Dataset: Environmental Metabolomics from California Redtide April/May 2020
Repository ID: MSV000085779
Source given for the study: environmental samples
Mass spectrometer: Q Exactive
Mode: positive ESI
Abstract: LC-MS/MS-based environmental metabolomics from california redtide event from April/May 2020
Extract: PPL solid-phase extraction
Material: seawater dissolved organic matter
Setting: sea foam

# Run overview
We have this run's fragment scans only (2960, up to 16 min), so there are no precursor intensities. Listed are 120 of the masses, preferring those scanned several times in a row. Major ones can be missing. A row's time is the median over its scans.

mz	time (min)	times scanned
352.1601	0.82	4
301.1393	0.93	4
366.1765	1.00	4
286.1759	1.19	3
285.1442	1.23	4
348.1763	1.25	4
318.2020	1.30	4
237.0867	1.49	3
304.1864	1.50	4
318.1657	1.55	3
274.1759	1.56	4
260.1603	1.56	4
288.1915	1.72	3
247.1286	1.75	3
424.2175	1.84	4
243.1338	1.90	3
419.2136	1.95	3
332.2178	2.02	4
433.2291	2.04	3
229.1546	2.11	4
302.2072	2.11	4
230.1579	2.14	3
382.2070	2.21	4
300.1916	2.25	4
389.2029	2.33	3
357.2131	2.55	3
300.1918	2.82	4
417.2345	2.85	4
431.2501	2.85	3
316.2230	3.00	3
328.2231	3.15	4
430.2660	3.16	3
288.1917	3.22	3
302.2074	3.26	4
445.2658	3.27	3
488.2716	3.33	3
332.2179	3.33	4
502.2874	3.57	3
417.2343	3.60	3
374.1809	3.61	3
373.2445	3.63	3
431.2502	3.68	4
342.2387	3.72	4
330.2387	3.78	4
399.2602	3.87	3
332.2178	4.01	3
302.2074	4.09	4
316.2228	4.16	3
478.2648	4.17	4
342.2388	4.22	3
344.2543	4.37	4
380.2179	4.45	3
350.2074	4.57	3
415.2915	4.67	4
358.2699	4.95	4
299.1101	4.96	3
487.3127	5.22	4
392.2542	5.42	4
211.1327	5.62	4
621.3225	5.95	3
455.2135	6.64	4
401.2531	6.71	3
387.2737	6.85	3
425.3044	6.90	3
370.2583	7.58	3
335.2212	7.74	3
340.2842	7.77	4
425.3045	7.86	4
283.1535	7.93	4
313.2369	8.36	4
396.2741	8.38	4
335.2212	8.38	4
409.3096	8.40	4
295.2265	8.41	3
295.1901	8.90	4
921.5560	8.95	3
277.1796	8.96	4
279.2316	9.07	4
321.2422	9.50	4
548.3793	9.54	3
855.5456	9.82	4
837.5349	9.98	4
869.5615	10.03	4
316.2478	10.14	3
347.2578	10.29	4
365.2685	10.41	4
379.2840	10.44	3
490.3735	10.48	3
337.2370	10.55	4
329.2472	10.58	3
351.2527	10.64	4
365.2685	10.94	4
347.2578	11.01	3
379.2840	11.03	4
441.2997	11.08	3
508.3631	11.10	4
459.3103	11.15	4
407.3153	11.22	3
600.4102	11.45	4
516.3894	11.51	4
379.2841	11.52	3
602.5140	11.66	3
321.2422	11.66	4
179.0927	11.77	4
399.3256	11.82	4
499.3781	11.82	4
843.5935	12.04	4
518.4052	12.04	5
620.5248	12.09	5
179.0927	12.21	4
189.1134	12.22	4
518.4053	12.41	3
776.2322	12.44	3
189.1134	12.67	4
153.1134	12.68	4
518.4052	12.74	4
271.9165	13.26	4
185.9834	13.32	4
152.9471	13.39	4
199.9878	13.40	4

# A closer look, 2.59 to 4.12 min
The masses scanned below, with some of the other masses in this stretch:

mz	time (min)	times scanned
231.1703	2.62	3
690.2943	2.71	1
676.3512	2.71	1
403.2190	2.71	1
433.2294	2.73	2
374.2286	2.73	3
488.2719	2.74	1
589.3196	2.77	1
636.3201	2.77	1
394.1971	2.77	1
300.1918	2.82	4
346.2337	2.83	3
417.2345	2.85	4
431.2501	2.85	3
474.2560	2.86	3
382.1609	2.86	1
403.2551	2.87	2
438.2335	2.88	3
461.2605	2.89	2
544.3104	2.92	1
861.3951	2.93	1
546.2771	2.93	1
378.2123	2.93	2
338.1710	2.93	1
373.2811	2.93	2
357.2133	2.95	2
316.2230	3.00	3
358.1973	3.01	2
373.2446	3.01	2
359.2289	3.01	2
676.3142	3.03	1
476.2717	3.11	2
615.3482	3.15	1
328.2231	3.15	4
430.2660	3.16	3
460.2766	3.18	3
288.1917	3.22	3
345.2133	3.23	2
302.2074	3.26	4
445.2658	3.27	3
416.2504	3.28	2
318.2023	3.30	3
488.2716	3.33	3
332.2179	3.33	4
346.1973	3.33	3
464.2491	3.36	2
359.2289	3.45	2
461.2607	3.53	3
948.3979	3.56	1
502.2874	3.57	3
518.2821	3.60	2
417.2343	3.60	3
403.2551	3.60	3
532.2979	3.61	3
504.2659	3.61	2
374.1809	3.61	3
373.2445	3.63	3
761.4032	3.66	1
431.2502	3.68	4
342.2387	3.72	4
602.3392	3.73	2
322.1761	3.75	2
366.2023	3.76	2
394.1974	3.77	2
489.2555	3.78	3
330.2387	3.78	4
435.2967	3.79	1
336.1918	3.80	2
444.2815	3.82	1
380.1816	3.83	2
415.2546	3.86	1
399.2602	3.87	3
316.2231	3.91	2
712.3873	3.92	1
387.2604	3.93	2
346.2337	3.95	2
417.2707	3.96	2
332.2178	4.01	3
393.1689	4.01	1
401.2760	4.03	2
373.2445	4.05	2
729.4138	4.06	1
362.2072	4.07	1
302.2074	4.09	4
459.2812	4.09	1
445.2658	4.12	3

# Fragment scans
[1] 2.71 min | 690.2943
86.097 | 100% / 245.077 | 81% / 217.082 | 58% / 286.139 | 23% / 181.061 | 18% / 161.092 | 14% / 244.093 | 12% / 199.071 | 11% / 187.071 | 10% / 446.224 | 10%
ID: Fragments with one fitting formula: 161.092 C6H13N2O3+, 86.097 C5H12N+.

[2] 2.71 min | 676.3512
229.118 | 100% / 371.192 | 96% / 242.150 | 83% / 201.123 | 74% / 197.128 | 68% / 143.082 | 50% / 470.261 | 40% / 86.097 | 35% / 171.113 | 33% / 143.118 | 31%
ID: Fragments with one fitting formula: 171.113 C8H15N2O2+, 143.118 C7H15N2O+, 143.082 C6H11N2O2+, 86.097 C5H12N+.

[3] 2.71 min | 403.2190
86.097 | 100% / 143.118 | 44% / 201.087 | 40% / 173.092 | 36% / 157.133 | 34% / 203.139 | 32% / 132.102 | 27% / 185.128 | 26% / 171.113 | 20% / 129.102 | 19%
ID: Ion C17H31N4O7+, likely [M+H]+ of C17H30N4O7; structure open. Confidence 0.80.
Annotated peaks: 86.097 = C5H12N+; 129.102 = C6H13N2O+; 132.102 = C6H14NO2+; 143.118 = C7H15N2O+; 157.133 = C8H17N2O+; 171.113 = C8H15N2O2+; 173.092 = C7H13N2O3+; 185.128 = C9H17N2O2+; 201.087 = C8H13N2O4+; 203.139 = C9H19N2O3+

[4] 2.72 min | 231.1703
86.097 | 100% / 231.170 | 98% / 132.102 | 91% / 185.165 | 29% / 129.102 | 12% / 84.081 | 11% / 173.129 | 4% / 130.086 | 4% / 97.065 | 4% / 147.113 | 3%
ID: Ion C11H23N2O3+, likely [M+H]+ of C11H22N2O3; structure open. Confidence 0.97.
Chance of each structure for C11H22N2O3 [M+H]+: 0.25 Valylleucine, CC(C)CC(NC(=O)C(N)C(C)C)C(=O)O; 0.11 ValylIsoleucine, CCC(C)C(NC(=O)C(N)C(C)C)C(=O)O; 0.04 Leucylvaline, CC(C)CC(N)C(=O)NC(C(=O)O)C(C)C; 0.60 something else
Annotated peaks: 84.081 = C5H10N+; 86.097 = C5H12N+; 129.102 = C6H13N2O+; 130.086 = C6H12NO2+; 132.102 = C6H14NO2+; 173.129 = C8H17N2O2+; 185.165 = C10H21N2O+; 231.170 = C11H23N2O3+ (precursor)

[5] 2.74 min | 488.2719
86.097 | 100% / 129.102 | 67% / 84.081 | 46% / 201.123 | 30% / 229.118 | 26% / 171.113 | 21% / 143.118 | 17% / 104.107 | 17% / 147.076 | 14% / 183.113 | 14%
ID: Ion C21H38N5O8+, likely [M+H]+ of C21H37N5O8; structure open. Confidence 0.76.
Annotated peaks: 84.081 = C5H10N+; 86.097 = C5H12N+; 104.107 = C5H14NO+; 129.102 = C6H13N2O+; 143.118 = C7H15N2O+; 147.076 = C5H11N2O3+; 171.113 = C8H15N2O2+; 183.113 = C9H15N2O2+; 201.123 = C9H17N2O3+; 229.118 = C10H17N2O4+

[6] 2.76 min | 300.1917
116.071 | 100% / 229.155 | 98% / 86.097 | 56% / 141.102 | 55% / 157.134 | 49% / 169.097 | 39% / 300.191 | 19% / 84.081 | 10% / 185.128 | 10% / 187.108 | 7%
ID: Tentatively Ala-Pro-Ile, CCC(C)C(NC(=O)C1CCCN1C(=O)C(C)N)C(=O)O or a related isomer (C14H25N3O4, [M+H]+). Confidence 0.52.
Chance of each structure for C14H25N3O4 [M+H]+: 0.29 Ala-Pro-Ile, CCC(C)C(NC(=O)C1CCCN1C(=O)C(C)N)C(=O)O; 0.09 Ala-Ile-Pro, CCC(C)C(NC(=O)C(C)N)C(=O)N1CCCC1C(=O)O; 0.06 Ala-Pro-Leu, CC(C)CC(NC(=O)C1CCCN1C(=O)C(C)N)C(=O)O; 0.04 Ala-Leu-Pro, CC(C)CC(NC(=O)C(C)N)C(=O)N1CCCC1C(=O)O; 0.52 something else
Annotated peaks: 84.081 = C5H10N+; 86.097 = C5H12N+; 116.071 = C5H10NO2+; 141.102 = C7H13N2O+; 157.134 = C8H17N2O+; 169.097 = C8H13N2O2+; 185.128 = C9H17N2O2+; 187.108 = C8H15N2O3+; 229.155 = C11H21N2O3+; 300.191 = C14H26N3O4+ (precursor)

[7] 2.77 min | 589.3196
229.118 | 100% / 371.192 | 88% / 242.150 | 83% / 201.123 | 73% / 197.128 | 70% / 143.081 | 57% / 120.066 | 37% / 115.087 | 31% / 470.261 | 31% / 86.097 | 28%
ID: Fragments with one fitting formula: 143.081 C6H11N2O2+, 120.066 C4H10NO3+, 115.087 C5H11N2O+, 86.097 C5H12N+. Candidate ion formulas, none certain: C25H45N6O10+, score 0.41.

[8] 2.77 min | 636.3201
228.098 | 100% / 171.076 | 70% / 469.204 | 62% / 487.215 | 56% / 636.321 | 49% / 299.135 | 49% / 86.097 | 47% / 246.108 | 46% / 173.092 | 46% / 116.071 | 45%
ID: Fragments with one fitting formula: 173.092 C7H13N2O3+, 171.076 C7H11N2O3+, 116.071 C5H10NO2+, 86.097 C5H12N+.

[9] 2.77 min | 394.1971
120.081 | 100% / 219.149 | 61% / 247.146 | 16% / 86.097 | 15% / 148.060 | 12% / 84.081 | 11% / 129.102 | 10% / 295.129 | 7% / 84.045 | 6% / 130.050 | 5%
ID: Tentatively Val-Phe-Glu, CC(C)C(N)C(=O)NC(Cc1ccccc1)C(=O)NC(CCC(=O)O)C(=O)O or a related isomer (C19H27N3O6, [M+H]+). Confidence 0.70. Class: Polypeptides.
Annotated peaks: 84.045 = C4H6NO+; 84.081 = C5H10N+; 86.097 = C5H12N+; 120.081 = C8H10N+; 129.102 = C6H13N2O+; 130.050 = C5H8NO3+; 148.060 = C5H10NO4+; 219.149 = C13H19N2O+; 295.129 = C14H19N2O5+

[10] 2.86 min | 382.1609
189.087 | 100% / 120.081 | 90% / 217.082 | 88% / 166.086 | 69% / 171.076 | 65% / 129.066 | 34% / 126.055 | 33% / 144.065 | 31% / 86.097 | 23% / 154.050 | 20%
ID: Likely Ser-Glu-Phe, NC(CO)C(=O)NC(CCC(=O)O)C(=O)NC(Cc1ccccc1)C(=O)O or a close isomer (C17H23N3O7, [M+H]+). Confidence 0.73.
Annotated peaks: 86.097 = C5H12N+; 120.081 = C8H10N+; 126.055 = C6H8NO2+; 129.066 = C5H9N2O2+; 144.065 = C6H10NO3+; 154.050 = C7H8NO3+; 166.086 = C9H12NO2+; 171.076 = C7H11N2O3+; 189.087 = C7H13N2O4+; 217.082 = C8H13N2O5+

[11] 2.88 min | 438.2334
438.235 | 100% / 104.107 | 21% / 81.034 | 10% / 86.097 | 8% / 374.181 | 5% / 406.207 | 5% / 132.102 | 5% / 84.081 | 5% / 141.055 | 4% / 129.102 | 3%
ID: Mass differences fit CH4O to 406.207. Candidate ion formulas, none certain: C19H36NO10+, score 0.86. Under C19H36NO10+: fragments: 406.207 C18H32NO9+, 374.181 C17H28NO8+, 141.055 C7H9O3+, 81.034 C5H5O+.

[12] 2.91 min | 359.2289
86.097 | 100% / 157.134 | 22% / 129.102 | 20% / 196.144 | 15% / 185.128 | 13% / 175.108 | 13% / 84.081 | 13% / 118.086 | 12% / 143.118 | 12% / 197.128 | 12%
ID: Ion C16H31N4O5+, likely [M+H]+ of C16H30N4O5; structure open. Confidence 0.86.
Annotated peaks: 84.081 = C5H10N+; 86.097 = C5H12N+; 118.086 = C5H12NO2+; 129.102 = C6H13N2O+; 143.118 = C7H15N2O+; 157.134 = C8H17N2O+; 175.108 = C7H15N2O3+; 185.128 = C9H17N2O2+; 196.144 = C10H18N3O+; 197.128 = C10H17N2O2+

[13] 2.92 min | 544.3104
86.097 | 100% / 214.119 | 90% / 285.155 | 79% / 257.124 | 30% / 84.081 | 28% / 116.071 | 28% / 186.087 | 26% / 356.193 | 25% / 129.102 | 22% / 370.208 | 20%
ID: Best ion formula, uncertain: C27H46NO10+. The call may need more than this one scan. Confidence 0.70.
Annotated peaks: 257.124 = C9H21O8+; 285.155 = C11H25O8+; 356.193 = C14H30NO9+; 370.208 = C15H32NO9+

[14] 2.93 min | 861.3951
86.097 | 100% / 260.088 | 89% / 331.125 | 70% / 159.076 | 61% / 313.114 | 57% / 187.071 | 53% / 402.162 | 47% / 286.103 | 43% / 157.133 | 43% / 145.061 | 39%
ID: Fragments with one fitting formula: 159.076 C6H11N2O3+, 157.133 C8H17N2O+, 145.061 C5H9N2O3+, 86.097 C5H12N+.

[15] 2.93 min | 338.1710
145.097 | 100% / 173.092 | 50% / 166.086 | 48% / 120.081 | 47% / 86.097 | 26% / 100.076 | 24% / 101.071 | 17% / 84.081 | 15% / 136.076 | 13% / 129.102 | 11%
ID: Tentatively Ala-Thr-Phe, CC(N)C(=O)NC(C(=O)NC(Cc1ccccc1)C(=O)O)C(C)O or a related isomer (C16H23N3O5, [M+H]+). Confidence 0.50.
Annotated peaks: 84.081 = C5H10N+; 86.097 = C5H12N+; 100.076 = C5H10NO+; 101.071 = C4H9N2O+; 120.081 = C8H10N+; 129.102 = C6H13N2O+; 136.076 = C8H10NO+; 166.086 = C9H12NO2+; 173.092 = C7H13N2O3+

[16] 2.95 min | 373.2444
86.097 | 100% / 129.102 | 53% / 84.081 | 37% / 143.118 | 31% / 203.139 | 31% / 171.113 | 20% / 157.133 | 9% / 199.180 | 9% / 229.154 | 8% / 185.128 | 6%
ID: Ion C17H33N4O5+, likely [M+H]+ of C17H32N4O5; structure open. Confidence 0.89.
Annotated peaks: 84.081 = C5H10N+; 86.097 = C5H12N+; 129.102 = C6H13N2O+; 143.118 = C7H15N2O+; 157.133 = C8H17N2O+; 171.113 = C8H15N2O2+; 185.128 = C9H17N2O2+; 199.180 = C11H23N2O+; 203.139 = C9H19N2O3+; 229.154 = C11H21N2O3+

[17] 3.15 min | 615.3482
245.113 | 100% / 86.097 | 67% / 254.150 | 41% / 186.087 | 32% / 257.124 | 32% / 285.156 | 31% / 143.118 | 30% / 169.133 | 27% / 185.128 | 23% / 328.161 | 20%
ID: Fragments with one fitting formula: 169.133 C9H17N2O+, 143.118 C7H15N2O+, 86.097 C5H12N+.

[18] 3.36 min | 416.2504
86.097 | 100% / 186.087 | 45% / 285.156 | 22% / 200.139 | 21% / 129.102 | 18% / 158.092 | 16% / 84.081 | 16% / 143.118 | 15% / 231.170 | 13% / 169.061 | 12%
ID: Ion C18H34N5O6+, likely [M+H]+ of C18H33N5O6; structure open. Confidence 0.96.
Annotated peaks: 84.081 = C5H10N+; 86.097 = C5H12N+; 129.102 = C6H13N2O+; 143.118 = C7H15N2O+; 158.092 = C6H12N3O2+; 169.061 = C7H9N2O3+; 186.087 = C7H12N3O3+; 200.139 = C9H18N3O2+; 231.170 = C11H23N2O3+; 285.156 = C12H21N4O4+

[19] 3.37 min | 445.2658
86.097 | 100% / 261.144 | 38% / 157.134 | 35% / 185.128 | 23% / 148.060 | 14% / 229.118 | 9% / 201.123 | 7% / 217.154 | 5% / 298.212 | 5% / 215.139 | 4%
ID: Ion C20H37N4O7+, likely [M+H]+ of C20H36N4O7; structure open. Confidence 0.98.
Annotated peaks: 86.097 = C5H12N+; 148.060 = C5H10NO4+; 157.134 = C8H17N2O+; 185.128 = C9H17N2O2+; 201.123 = C9H17N2O3+; 215.139 = C10H19N2O3+; 217.154 = C10H21N2O3+; 229.118 = C10H17N2O4+; 261.144 = C11H21N2O5+; 298.212 = C15H28N3O3+

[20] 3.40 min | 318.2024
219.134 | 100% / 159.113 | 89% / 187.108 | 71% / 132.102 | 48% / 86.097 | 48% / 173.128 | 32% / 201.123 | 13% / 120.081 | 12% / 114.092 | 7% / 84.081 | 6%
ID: Ion C14H28N3O5+, likely [M+H]+ of C14H27N3O5; structure open. Confidence 1.00. Class: Polypeptides.
Annotated peaks: 84.081 = C5H10N+; 86.097 = C5H12N+; 114.092 = C6H12NO+; 120.081 = C8H10N+; 132.102 = C6H14NO2+; 159.113 = C7H15N2O2+; 173.128 = C8H17N2O2+; 187.108 = C8H15N2O3+; 201.123 = C9H17N2O3+; 219.134 = C9H19N2O4+

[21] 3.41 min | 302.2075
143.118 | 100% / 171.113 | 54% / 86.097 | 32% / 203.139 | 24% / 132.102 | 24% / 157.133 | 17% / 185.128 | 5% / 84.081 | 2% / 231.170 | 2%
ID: Ion C14H28N3O4+, likely [M+H]+ of C14H27N3O4; structure open. Confidence 1.00.
Chance of each structure for C14H27N3O4 [M+H]+: 0.09 Ala-Val-Leu, CC(C)CC(NC(=O)C(NC(=O)C(C)N)C(C)C)C(=O)O; 0.06 Ala-Val-Ile, CCC(C)C(NC(=O)C(NC(=O)C(C)N)C(C)C)C(=O)O; 0.85 something else
Annotated peaks: 86.097 = C5H12N+; 132.102 = C6H14NO2+; 143.118 = C7H15N2O+; 157.133 = C8H17N2O+; 171.113 = C8H15N2O2+; 185.128 = C9H17N2O2+; 203.139 = C9H19N2O3+

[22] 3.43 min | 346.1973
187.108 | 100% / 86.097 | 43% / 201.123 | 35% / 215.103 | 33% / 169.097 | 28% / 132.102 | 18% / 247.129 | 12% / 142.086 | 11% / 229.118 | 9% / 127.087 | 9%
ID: Ion C15H28N3O6+, likely [M+H]+ of C15H27N3O6; structure open. Confidence 1.00. Class: Polypeptides.
Chance of each structure for C15H27N3O6 [M+H]+: 0.06 Val-Asp-Ile, CCC(C)C(NC(=O)C(CC(=O)O)NC(=O)C(N)C(C)C)C(=O)O; 0.04 Asp-Val-Ile, CCC(C)C(NC(=O)C(NC(=O)C(N)CC(=O)O)C(C)C)C(=O)O; 0.04 Leu-Asp-Val, CC(C)CC(N)C(=O)NC(CC(=O)O)C(=O)NC(C(=O)O)C(C)C; 0.03 Val-Asp-Leu, CC(C)CC(NC(=O)C(CC(=O)O)NC(=O)C(N)C(C)C)C(=O)O; 0.03 Asp-Val-Leu, CC(C)CC(NC(=O)C(NC(=O)C(N)CC(=O)O)C(C)C)C(=O)O; 0.80 something else
Annotated peaks: 86.097 = C5H12N+; 127.087 = C6H11N2O+; 132.102 = C6H14NO2+; 142.086 = C7H12NO2+; 169.097 = C8H13N2O2+; 187.108 = C8H15N2O3+; 201.123 = C9H17N2O3+; 215.103 = C9H15N2O4+; 229.118 = C10H17N2O4+; 247.129 = C10H19N2O5+

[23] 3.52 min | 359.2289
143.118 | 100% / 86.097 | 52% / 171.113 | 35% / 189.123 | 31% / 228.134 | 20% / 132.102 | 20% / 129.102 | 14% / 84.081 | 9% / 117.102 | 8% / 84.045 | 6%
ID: Ion C16H31N4O5+, likely [M+H]+ of C16H30N4O5; structure open. Confidence 0.95.
Annotated peaks: 84.045 = C4H6NO+; 84.081 = C5H10N+; 86.097 = C5H12N+; 117.102 = C5H13N2O+; 129.102 = C6H13N2O+; 132.102 = C6H14NO2+; 143.118 = C7H15N2O+; 171.113 = C8H15N2O2+; 189.123 = C8H17N2O3+; 228.134 = C10H18N3O3+

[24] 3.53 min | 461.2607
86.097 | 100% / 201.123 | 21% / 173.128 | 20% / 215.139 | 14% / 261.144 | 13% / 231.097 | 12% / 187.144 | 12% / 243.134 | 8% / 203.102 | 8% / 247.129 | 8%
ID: Ion C20H37N4O8+, likely [M+H]+ of C20H36N4O8; structure open. Confidence 0.98.
Annotated peaks: 86.097 = C5H12N+; 173.128 = C8H17N2O2+; 187.144 = C9H19N2O2+; 201.123 = C9H17N2O3+; 203.102 = C8H15N2O4+; 215.139 = C10H19N2O3+; 231.097 = C9H15N2O5+; 243.134 = C11H19N2O4+; 247.129 = C10H19N2O5+; 261.144 = C11H21N2O5+

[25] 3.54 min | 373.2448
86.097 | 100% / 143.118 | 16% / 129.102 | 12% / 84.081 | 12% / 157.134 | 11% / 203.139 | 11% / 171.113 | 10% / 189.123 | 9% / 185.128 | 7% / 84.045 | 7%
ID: Ion C17H33N4O5+, likely [M+H]+ of C17H32N4O5; structure open. Confidence 0.93.
Annotated peaks: 84.045 = C4H6NO+; 84.081 = C5H10N+; 86.097 = C5H12N+; 129.102 = C6H13N2O+; 143.118 = C7H15N2O+; 157.134 = C8H17N2O+; 171.113 = C8H15N2O2+; 185.128 = C9H17N2O2+; 189.123 = C8H17N2O3+; 203.139 = C9H19N2O3+

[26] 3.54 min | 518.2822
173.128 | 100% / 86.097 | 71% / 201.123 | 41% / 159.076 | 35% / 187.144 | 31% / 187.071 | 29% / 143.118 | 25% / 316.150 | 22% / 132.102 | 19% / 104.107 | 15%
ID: Ion C22H40N5O9+, likely [M+H]+ of C22H39N5O9; structure open. Confidence 0.96.
Annotated peaks: 86.097 = C5H12N+; 104.107 = C5H14NO+; 132.102 = C6H14NO2+; 143.118 = C7H15N2O+; 159.076 = C6H11N2O3+; 173.128 = C8H17N2O2+; 187.071 = C7H11N2O4+; 187.144 = C9H19N2O2+; 201.123 = C9H17N2O3+; 316.150 = C13H22N3O6+

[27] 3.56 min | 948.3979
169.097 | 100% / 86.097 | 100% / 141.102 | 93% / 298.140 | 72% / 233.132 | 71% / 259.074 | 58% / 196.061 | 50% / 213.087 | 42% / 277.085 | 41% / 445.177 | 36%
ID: Fragments with one fitting formula: 169.097 C8H13N2O2+, 141.102 C7H13N2O+, 86.097 C5H12N+.

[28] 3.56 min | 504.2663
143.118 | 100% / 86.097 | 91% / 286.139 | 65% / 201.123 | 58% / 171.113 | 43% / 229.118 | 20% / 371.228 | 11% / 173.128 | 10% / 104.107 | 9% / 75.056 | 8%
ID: Ion C21H38N5O9+, likely [M+H]+ of C21H37N5O9; structure open. Confidence 0.98.
Annotated peaks: 75.056 = C2H7N2O+; 86.097 = C5H12N+; 104.107 = C5H14NO+; 143.118 = C7H15N2O+; 171.113 = C8H15N2O2+; 173.128 = C8H17N2O2+; 201.123 = C9H17N2O3+; 229.118 = C10H17N2O4+; 286.139 = C12H20N3O5+

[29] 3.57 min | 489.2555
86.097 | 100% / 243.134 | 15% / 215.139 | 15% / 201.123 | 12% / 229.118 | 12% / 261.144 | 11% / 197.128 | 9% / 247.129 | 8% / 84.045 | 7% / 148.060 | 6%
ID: Ion C21H37N4O9+, likely [M+H]+ of C21H36N4O9; structure open. Confidence 0.97.
Annotated peaks: 84.045 = C4H6NO+; 86.097 = C5H12N+; 148.060 = C5H10NO4+; 197.128 = C10H17N2O2+; 201.123 = C9H17N2O3+; 215.139 = C10H19N2O3+; 229.118 = C10H17N2O4+; 243.134 = C11H19N2O4+; 247.129 = C10H19N2O5+; 261.144 = C11H21N2O5+

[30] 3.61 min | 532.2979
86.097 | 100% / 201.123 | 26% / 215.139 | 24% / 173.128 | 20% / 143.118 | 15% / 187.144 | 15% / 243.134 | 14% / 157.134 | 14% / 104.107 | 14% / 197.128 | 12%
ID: Ion C23H42N5O9+, likely [M+H]+ of C23H41N5O9; structure open. Confidence 0.95.
Annotated peaks: 86.097 = C5H12N+; 104.107 = C5H14NO+; 143.118 = C7H15N2O+; 157.134 = C8H17N2O+; 173.128 = C8H17N2O2+; 187.144 = C9H19N2O2+; 197.128 = C10H17N2O2+; 201.123 = C9H17N2O3+; 215.139 = C10H19N2O3+; 243.134 = C11H19N2O4+

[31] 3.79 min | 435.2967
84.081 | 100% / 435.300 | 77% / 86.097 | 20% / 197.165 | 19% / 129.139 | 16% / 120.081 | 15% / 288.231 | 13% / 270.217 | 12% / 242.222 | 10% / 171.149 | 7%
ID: Fragments with one fitting formula: 171.149 C9H19N2O+, 129.139 C7H17N2+, 120.081 C8H10N+, 86.097 C5H12N+, 84.081 C5H10N+. Candidate ion formulas, none certain: C23H39N4O4+, score 0.19.

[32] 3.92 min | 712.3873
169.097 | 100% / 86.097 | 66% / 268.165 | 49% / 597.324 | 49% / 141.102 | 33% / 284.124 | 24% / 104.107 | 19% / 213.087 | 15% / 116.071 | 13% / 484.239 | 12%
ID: Best ion formula, uncertain: C32H54N7O11+. Another ion of the same compound would help confirm this. Confidence 0.53.
Annotated peaks: 86.097 = C5H12N+; 104.107 = C5H14NO+; 116.071 = C5H10NO2+; 141.102 = C7H13N2O+; 169.097 = C8H13N2O2+; 213.087 = C9H13N2O4+; 268.165 = C13H22N3O3+; 284.124 = C12H18N3O5+; 484.239 = C21H34N5O8+; 597.324 = C27H45N6O9+

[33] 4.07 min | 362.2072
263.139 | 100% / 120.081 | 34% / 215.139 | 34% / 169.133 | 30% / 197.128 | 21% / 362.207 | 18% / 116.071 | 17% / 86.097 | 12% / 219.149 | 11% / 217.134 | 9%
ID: Ion C19H28N3O4+, likely [M+H]+ of C19H27N3O4; structure open. Confidence 0.98.
Chance of each structure for C19H27N3O4 [M+H]+: 0.49 Val-Pro-Phe, CC(C)C(N)C(=O)N1CCCC1C(=O)NC(Cc1ccccc1)C(=O)O; 0.04 Val-Phe-Pro, CC(C)C(N)C(=O)NC(Cc1ccccc1)C(=O)N1CCCC1C(=O)O; 0.04 Phe-Pro-Val, CC(C)C(NC(=O)C1CCCN1C(=O)C(N)Cc1ccccc1)C(=O)O; 0.43 something else
Annotated peaks: 86.097 = C5H12N+; 116.071 = C5H10NO2+; 120.081 = C8H10N+; 169.133 = C9H17N2O+; 197.128 = C10H17N2O2+; 215.139 = C10H19N2O3+; 217.134 = C13H17N2O+; 219.149 = C13H19N2O+; 263.139 = C14H19N2O3+; 362.207 = C19H28N3O4+ (precursor)

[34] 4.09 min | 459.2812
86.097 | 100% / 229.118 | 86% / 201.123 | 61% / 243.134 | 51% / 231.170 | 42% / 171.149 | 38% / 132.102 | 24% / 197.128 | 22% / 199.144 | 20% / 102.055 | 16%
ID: Ion C21H39N4O7+, likely [M+H]+ of C21H38N4O7; structure open. Confidence 0.99.
Annotated peaks: 86.097 = C5H12N+; 102.055 = C4H8NO2+; 132.102 = C6H14NO2+; 171.149 = C9H19N2O+; 197.128 = C10H17N2O2+; 199.144 = C10H19N2O2+; 201.123 = C9H17N2O3+; 229.118 = C10H17N2O4+; 231.170 = C11H23N2O3+; 243.134 = C11H19N2O4+

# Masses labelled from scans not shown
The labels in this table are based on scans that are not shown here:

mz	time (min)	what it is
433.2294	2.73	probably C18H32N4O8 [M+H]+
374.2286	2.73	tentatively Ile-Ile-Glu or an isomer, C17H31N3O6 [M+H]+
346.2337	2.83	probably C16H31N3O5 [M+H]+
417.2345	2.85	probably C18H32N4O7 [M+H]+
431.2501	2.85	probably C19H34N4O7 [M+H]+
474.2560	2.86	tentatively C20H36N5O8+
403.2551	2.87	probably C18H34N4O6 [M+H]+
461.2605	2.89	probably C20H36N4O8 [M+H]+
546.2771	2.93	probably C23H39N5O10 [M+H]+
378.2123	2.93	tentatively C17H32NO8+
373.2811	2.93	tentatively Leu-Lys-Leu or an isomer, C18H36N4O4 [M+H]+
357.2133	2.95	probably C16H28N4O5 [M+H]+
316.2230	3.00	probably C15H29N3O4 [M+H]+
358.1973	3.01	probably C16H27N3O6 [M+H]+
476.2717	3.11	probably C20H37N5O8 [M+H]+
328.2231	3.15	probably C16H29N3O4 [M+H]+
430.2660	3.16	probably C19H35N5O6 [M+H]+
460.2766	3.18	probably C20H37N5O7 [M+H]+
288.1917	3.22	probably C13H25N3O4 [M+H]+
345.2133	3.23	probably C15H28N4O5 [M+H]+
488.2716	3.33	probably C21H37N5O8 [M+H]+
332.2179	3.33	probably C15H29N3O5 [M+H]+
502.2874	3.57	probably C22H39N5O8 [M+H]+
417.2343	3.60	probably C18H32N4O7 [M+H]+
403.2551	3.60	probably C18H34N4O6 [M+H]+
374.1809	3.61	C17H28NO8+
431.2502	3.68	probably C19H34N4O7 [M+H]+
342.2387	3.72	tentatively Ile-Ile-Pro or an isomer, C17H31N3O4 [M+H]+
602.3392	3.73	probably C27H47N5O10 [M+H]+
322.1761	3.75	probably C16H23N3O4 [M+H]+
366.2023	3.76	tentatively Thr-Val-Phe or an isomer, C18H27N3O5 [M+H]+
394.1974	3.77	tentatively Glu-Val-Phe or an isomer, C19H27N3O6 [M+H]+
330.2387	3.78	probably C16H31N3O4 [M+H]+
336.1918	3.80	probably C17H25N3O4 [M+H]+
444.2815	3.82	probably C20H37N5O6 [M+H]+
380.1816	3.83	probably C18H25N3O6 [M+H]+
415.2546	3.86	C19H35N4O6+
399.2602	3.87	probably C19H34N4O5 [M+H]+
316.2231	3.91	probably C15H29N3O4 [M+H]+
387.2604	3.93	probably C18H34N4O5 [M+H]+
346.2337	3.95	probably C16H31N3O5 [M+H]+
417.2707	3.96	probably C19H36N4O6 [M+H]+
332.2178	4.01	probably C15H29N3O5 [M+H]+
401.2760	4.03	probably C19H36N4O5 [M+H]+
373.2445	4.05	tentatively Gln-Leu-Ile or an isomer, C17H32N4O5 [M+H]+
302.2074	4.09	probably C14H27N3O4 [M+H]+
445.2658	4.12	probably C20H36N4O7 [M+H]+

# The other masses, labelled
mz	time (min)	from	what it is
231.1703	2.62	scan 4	probably C11H22N2O3 [M+H]+
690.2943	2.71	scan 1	no label
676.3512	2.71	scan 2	no label
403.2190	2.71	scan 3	probably C17H30N4O7 [M+H]+
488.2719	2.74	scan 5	probably C21H37N5O8 [M+H]+
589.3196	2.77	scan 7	no label
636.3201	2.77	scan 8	no label
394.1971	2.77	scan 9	tentatively Val-Phe-Glu or an isomer, C19H27N3O6 [M+H]+
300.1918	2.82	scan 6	tentatively Ala-Pro-Ile or an isomer, C14H25N3O4 [M+H]+
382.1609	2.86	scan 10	likely Ser-Glu-Phe or an isomer, C17H23N3O7 [M+H]+
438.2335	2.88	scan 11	no label
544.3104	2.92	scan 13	tentatively C27H46NO10+
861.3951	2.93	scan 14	no label
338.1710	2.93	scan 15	tentatively Ala-Thr-Phe or an isomer, C16H23N3O5 [M+H]+
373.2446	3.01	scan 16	probably C17H32N4O5 [M+H]+
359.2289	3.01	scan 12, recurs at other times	probably C16H30N4O5 [M+H]+ (perhaps background, or a peak's tail)
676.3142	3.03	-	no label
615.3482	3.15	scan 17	no label
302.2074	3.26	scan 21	probably C14H27N3O4 [M+H]+
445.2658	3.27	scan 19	probably C20H36N4O7 [M+H]+
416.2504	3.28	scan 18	probably C18H33N5O6 [M+H]+
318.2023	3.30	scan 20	probably C14H27N3O5 [M+H]+
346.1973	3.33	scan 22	probably C15H27N3O6 [M+H]+
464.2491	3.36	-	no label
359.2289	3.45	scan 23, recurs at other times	probably C16H30N4O5 [M+H]+ (perhaps background, or a peak's tail)
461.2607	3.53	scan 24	probably C20H36N4O8 [M+H]+
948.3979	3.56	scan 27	no label
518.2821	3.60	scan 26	probably C22H39N5O9 [M+H]+
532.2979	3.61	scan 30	probably C23H41N5O9 [M+H]+
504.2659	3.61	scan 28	probably C21H37N5O9 [M+H]+
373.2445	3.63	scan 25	probably C17H32N4O5 [M+H]+
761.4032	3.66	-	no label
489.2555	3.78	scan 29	probably C21H36N4O9 [M+H]+
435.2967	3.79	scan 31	no label
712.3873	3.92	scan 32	tentatively C32H54N7O11+
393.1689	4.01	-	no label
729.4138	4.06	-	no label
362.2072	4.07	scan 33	probably C19H27N3O4 [M+H]+
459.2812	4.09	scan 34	probably C21H38N4O7 [M+H]+